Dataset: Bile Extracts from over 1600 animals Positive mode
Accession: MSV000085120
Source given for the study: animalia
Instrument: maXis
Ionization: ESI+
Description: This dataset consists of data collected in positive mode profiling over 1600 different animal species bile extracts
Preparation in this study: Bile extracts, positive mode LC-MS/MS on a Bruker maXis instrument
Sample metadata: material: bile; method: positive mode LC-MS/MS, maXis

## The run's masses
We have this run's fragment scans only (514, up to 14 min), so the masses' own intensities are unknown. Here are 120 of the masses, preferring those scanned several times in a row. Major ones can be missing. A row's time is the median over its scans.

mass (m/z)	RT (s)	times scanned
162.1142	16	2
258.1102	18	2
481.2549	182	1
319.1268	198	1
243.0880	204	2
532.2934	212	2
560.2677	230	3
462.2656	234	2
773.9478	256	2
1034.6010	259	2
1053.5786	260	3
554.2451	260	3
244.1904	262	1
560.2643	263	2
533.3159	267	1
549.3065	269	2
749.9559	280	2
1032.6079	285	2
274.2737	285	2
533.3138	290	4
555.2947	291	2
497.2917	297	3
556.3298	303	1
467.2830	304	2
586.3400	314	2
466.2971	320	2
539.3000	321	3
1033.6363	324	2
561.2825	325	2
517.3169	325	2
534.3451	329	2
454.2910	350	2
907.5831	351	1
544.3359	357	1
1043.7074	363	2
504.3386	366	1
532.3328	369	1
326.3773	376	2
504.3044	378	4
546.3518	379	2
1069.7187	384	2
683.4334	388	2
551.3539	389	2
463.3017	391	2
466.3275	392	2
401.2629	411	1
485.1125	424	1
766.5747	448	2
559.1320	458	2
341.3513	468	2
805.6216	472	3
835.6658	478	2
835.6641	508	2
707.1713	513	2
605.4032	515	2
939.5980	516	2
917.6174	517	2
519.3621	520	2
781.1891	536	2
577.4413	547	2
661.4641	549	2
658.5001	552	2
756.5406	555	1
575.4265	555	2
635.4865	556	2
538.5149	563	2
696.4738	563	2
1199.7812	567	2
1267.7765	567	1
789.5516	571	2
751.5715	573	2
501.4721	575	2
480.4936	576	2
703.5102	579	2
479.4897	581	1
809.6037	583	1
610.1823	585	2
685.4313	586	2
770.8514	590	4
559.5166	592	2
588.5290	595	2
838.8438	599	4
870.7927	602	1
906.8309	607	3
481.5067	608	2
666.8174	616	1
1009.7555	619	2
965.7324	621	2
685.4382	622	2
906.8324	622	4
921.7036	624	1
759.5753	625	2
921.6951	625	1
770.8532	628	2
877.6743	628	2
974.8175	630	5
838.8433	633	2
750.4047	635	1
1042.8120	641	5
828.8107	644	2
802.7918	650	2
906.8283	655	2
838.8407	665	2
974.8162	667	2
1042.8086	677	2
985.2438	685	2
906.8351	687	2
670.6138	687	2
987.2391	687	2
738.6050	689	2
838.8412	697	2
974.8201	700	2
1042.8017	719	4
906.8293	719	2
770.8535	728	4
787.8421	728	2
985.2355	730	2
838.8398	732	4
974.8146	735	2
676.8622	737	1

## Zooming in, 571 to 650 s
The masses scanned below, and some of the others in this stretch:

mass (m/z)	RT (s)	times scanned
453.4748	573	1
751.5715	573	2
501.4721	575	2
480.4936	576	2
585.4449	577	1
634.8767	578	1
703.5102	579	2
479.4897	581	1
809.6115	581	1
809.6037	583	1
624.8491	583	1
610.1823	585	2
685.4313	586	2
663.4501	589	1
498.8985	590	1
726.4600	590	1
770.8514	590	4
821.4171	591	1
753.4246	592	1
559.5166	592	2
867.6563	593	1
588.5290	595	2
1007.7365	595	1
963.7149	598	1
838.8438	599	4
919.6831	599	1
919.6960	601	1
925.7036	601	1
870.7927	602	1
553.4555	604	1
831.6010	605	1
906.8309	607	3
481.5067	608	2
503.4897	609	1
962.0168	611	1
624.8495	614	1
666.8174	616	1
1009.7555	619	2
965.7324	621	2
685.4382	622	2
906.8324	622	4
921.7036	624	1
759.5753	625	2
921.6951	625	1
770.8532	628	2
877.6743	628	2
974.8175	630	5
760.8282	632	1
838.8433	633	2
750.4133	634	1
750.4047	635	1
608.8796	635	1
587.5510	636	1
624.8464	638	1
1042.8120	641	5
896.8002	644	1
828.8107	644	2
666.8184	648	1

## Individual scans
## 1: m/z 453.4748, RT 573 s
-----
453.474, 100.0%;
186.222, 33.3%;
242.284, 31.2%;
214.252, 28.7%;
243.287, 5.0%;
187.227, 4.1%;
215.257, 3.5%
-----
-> Candidate ion formulas, none certain: C29H61N2O+, score 0.38.

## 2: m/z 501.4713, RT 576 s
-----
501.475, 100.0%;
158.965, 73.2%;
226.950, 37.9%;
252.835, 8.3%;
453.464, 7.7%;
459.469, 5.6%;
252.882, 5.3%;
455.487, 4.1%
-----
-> Tentative composition C31H62N2NaO+. Another ion of the same compound would help confirm this.

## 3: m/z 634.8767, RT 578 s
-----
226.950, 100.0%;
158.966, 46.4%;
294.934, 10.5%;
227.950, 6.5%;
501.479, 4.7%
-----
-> Reads as salt cluster ion. Estimated probability 0.80.

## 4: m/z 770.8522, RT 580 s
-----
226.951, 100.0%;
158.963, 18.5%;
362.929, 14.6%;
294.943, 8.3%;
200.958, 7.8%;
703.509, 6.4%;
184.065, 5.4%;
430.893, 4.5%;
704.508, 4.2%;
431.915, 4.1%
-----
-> Reads as salt cluster ion. Estimated probability 0.90.

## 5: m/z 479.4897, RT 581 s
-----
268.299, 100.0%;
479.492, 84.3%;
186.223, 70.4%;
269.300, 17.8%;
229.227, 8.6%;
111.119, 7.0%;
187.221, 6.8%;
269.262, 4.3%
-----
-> Likely formula C31H62N2O ([M+H]+, ion C31H63N2O+). This scan alone may not settle the call. Estimated probability 0.81.
Structure candidates for C31H62N2O [M+H]+, most likely first:
  CCCCCCCCC=CCCCCCCCCNC(=O)NCCCCCCCCCCCC (in silico), p=0.17
  not listed, p=0.83
Peak formulas, by exact mass:
  186.223 = C12H28N+
  229.227 = C13H29N2O+
  268.299 = C18H38N+
  479.492 = C31H63N2O+ precursor

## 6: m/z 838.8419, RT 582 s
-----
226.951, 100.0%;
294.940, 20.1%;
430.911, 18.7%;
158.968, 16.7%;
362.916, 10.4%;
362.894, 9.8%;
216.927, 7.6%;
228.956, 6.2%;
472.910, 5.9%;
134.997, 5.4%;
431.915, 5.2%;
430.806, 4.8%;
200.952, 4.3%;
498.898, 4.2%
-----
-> Reads as salt cluster ion. This scan alone may not settle the call. Estimated probability 0.82.

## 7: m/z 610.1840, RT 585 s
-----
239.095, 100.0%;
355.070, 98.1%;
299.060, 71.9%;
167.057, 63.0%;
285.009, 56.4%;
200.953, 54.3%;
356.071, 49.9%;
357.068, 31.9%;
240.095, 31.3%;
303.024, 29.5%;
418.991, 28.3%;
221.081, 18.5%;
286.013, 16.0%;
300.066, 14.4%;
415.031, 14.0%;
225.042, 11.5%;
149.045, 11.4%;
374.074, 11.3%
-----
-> Reads as siloxane background ion. Estimated probability 0.95.

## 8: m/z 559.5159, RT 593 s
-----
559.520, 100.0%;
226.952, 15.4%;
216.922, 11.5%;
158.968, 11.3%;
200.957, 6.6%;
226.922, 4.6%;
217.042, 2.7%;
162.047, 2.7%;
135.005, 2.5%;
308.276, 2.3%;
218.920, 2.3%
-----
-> Reads as inorganic or metal-containing ion. Estimated probability 0.80.

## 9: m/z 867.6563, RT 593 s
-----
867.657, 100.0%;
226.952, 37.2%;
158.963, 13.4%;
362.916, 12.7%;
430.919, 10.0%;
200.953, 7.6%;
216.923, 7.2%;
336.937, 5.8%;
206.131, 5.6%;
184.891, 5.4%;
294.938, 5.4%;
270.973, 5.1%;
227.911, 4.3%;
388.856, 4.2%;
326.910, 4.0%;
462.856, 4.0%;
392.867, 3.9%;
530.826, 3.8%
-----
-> Tentative composition C49H92N2O8P+. This scan alone may not settle the call.

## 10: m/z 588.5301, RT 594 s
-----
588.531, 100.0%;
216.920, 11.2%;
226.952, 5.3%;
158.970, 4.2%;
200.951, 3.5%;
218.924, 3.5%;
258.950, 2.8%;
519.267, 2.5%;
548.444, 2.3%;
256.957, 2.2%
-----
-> Reads as inorganic or metal-containing ion. Estimated probability 0.80.

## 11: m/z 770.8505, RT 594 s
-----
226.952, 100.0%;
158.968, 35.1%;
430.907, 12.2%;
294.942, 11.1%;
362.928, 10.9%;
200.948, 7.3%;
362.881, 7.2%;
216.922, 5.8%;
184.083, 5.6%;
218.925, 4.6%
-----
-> Reads as salt cluster ion. Estimated probability 0.90.

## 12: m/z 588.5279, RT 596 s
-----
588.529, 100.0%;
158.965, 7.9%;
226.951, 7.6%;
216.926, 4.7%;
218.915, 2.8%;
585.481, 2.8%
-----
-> Ion formula C36H71NNaO3+; adduct and structure open. Another ion of the same compound would help confirm this.

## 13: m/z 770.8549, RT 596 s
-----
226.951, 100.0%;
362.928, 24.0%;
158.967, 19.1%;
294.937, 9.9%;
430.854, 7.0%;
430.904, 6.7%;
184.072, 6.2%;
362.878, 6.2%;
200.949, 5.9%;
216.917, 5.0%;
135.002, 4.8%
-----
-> Reads as salt cluster ion. Estimated probability 0.90.

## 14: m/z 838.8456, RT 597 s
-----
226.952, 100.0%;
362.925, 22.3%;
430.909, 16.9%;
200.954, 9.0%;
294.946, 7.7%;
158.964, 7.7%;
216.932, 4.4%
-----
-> Probably not a sample metabolite as such: salt cluster ion, C12H8O20F6Na11+. Estimated probability 0.89.

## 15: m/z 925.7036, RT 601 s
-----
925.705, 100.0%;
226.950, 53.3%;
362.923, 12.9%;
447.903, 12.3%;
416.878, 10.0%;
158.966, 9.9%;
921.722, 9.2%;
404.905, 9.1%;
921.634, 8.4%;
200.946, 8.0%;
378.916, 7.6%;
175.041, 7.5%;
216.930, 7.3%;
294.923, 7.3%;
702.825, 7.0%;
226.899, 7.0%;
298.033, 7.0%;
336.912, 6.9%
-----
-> Tentative composition C52H98N2O9P+. This scan alone may not settle the call.

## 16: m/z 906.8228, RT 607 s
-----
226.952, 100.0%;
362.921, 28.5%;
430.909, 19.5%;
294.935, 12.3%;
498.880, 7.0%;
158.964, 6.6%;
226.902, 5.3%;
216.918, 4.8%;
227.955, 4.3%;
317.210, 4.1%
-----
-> Reads as salt cluster ion. This scan alone may not settle the call. Estimated probability 0.88.

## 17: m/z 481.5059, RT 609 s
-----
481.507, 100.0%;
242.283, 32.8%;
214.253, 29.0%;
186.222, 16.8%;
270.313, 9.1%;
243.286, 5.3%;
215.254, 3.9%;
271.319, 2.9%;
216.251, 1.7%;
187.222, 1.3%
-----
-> Likely formula C31H64N2O ([M+H]+, ion C31H65N2O+). Estimated probability 0.88.
Structure candidates for C31H64N2O [M+H]+, most likely first:
  1-dodecyl-3-octadecylurea, CCCCCCCCCCCCCCCCCCNC(=O)NCCCCCCCCCCCC, p=0.21
  CCCCCCCCCCCCCCCCNC(=O)NCCCCCCCCCCCCCC (in silico), p=0.17
  not listed, p=0.62
Peak formulas, by exact mass:
  186.222 = C12H28N+
  214.253 = C14H32N+
  242.283 = C16H36N+
  481.507 = C31H65N2O+ precursor

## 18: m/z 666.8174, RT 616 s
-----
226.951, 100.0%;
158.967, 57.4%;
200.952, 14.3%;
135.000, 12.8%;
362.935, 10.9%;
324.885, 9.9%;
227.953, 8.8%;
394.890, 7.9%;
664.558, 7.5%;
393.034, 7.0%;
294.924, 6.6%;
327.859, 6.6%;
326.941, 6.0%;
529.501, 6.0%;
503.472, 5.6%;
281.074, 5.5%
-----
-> Reads as inorganic or metal-containing ion. Estimated probability 0.80.

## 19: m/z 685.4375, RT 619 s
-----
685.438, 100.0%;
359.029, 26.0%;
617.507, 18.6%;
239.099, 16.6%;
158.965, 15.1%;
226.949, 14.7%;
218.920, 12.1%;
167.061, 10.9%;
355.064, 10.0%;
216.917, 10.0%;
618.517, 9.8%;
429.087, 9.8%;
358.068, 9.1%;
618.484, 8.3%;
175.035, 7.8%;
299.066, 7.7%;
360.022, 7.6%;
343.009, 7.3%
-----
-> Reads as siloxane background ion. This scan alone may not settle the call. Estimated probability 0.93.

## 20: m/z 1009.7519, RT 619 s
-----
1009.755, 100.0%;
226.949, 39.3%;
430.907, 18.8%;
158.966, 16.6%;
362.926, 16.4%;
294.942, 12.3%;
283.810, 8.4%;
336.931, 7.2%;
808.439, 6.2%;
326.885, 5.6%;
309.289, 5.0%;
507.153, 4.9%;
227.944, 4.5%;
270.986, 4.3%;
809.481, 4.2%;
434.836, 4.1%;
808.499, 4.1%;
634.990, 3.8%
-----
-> Tentative composition C56H106NaO13+. Another ion of the same compound would help confirm this. Much of the strong signal is not assigned to this ion.

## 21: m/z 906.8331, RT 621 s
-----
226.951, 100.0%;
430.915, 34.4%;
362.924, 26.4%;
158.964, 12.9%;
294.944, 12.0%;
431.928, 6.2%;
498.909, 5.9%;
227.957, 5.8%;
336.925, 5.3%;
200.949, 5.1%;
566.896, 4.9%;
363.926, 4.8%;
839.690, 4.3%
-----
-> Probably not a sample metabolite as such: salt cluster ion, C13H9O22F6Na12+. This scan alone may not settle the call. Estimated probability 0.59.

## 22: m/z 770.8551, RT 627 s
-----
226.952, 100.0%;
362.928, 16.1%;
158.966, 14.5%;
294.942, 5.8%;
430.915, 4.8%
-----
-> Reads as salt cluster ion. Estimated probability 0.90.

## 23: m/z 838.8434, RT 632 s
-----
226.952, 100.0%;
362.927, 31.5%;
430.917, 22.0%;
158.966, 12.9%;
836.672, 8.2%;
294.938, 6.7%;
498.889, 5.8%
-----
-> Reads as salt cluster ion. Estimated probability 0.89.

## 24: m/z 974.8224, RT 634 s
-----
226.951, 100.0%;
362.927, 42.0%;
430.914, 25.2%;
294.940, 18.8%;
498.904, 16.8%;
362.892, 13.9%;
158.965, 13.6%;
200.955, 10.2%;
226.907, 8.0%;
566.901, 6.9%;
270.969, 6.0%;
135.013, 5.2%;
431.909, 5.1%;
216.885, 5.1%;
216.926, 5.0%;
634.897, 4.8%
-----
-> Probably not a sample metabolite as such: salt cluster ion, C14H14O28Na15+. Estimated probability 0.65.

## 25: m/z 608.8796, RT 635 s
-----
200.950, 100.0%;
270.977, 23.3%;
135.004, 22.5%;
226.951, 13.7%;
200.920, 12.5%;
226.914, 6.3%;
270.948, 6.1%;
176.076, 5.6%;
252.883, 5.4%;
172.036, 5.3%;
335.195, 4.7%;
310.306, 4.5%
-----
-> Reads as inorganic or metal-containing ion. Estimated probability 0.80.

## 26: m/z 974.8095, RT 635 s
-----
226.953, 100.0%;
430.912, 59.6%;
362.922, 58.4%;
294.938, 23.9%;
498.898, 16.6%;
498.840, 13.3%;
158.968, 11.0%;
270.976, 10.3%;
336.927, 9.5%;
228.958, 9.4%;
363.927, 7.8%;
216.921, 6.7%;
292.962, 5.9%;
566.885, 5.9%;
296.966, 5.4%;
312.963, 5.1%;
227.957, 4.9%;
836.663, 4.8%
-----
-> Tentative composition C63H108NO6+. This scan alone may not settle the call. Much of the strong signal is not assigned to this ion.

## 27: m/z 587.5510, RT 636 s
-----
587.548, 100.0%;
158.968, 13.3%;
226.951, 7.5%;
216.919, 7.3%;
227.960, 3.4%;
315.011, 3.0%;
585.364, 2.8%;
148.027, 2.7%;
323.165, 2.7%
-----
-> Reads as inorganic or metal-containing ion. This scan alone may not settle the call. Estimated probability 0.78.

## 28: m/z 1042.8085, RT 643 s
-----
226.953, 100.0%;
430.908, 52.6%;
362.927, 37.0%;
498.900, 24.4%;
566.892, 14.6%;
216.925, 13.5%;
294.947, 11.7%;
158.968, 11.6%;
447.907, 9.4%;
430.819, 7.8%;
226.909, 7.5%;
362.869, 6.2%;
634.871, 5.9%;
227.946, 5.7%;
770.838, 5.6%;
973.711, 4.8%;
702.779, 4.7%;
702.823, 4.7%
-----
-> Probably not a sample metabolite as such: salt cluster ion, C15H11O26F6Na14+. Estimated probability 0.94.

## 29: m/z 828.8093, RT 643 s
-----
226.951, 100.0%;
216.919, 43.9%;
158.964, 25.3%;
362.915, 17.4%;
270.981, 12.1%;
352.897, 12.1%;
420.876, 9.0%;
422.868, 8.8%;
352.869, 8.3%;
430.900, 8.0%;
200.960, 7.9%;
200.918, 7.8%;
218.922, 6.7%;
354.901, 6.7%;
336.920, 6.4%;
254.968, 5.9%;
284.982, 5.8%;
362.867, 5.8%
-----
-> Probably not a sample metabolite as such: salt cluster ion, C11H11O22ClNa13+. Estimated probability 0.53.

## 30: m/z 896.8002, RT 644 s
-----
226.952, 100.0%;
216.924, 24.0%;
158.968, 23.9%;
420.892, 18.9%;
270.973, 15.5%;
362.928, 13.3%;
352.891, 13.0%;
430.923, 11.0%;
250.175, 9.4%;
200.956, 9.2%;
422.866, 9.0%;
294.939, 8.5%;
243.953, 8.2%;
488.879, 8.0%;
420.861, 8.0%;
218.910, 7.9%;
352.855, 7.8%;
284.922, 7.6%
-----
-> Probably not a sample metabolite as such: salt cluster ion, C12H12O24ClNa14+. This scan alone may not settle the call. Estimated probability 0.68.

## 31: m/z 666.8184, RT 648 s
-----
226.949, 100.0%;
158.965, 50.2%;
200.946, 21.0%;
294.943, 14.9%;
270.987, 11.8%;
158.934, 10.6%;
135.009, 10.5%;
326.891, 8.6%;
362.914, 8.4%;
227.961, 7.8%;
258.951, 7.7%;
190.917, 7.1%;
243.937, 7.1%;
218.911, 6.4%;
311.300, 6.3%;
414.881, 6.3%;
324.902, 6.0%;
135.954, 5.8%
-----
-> Reads as inorganic or metal-containing ion. This scan alone may not settle the call. Estimated probability 0.78.

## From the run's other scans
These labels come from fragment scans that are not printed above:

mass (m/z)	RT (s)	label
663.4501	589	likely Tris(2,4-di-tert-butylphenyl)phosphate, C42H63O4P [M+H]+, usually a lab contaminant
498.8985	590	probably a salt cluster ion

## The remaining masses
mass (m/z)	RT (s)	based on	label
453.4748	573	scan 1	unknown
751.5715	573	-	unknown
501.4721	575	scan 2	tentatively C31H62N2NaO+
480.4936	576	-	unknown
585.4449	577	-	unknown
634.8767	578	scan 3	probably a salt cluster ion
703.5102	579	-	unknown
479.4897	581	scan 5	probably C31H62N2O [M+H]+
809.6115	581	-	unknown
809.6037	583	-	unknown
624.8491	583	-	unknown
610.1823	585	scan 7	probably a siloxane background ion
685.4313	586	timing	probably [M+Na]+ of the molecule that gives 663.4501 (likely Tris(2,4-di-tert-butylphenyl)phosphate), usually a lab contaminant
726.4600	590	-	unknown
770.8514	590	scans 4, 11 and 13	probably a salt cluster ion
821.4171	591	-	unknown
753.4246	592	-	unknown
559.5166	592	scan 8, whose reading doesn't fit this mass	unknown
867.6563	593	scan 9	tentatively C49H92N2O8P+
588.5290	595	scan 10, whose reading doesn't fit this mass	unknown
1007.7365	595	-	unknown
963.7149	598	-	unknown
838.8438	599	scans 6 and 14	probably a salt cluster ion
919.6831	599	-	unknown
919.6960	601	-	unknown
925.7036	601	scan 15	tentatively C52H98N2O9P+
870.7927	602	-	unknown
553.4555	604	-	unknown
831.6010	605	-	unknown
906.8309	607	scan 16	probably a salt cluster ion
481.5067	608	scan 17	probably C31H64N2O [M+H]+
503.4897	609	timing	probably [M+Na]+ of the molecule that gives 481.5067 (C31H64N2O)
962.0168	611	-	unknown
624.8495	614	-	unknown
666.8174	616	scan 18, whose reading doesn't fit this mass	unknown
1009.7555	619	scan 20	tentatively C56H106NaO13+ (the spectrum may be mixed)
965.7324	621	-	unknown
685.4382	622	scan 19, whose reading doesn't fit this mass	unknown
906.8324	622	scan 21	probably a salt cluster ion
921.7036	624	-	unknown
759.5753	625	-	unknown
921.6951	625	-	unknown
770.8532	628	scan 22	probably a salt cluster ion
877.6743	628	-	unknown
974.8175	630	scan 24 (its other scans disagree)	probably a salt cluster ion
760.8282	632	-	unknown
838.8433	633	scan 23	probably a salt cluster ion
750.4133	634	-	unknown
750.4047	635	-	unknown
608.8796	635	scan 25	probably an inorganic or metal-containing ion
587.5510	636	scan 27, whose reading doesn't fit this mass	unknown
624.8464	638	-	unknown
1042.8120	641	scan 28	probably a salt cluster ion
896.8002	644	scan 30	probably a salt cluster ion
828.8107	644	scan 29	probably a salt cluster ion
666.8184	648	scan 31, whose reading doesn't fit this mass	unknown

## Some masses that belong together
- At 589 s, 2 masses probably come from one molecule, likely Tris(2,4-di-tert-butylphenyl)phosphate (C42H63O4P), usually a lab contaminant: 663.4501 [M+H]+ and 685.4313 [M+Na]+.
- At 608 s, 2 masses probably come from one molecule, C31H64N2O: 481.5067 [M+H]+ and 503.4897 [M+Na]+.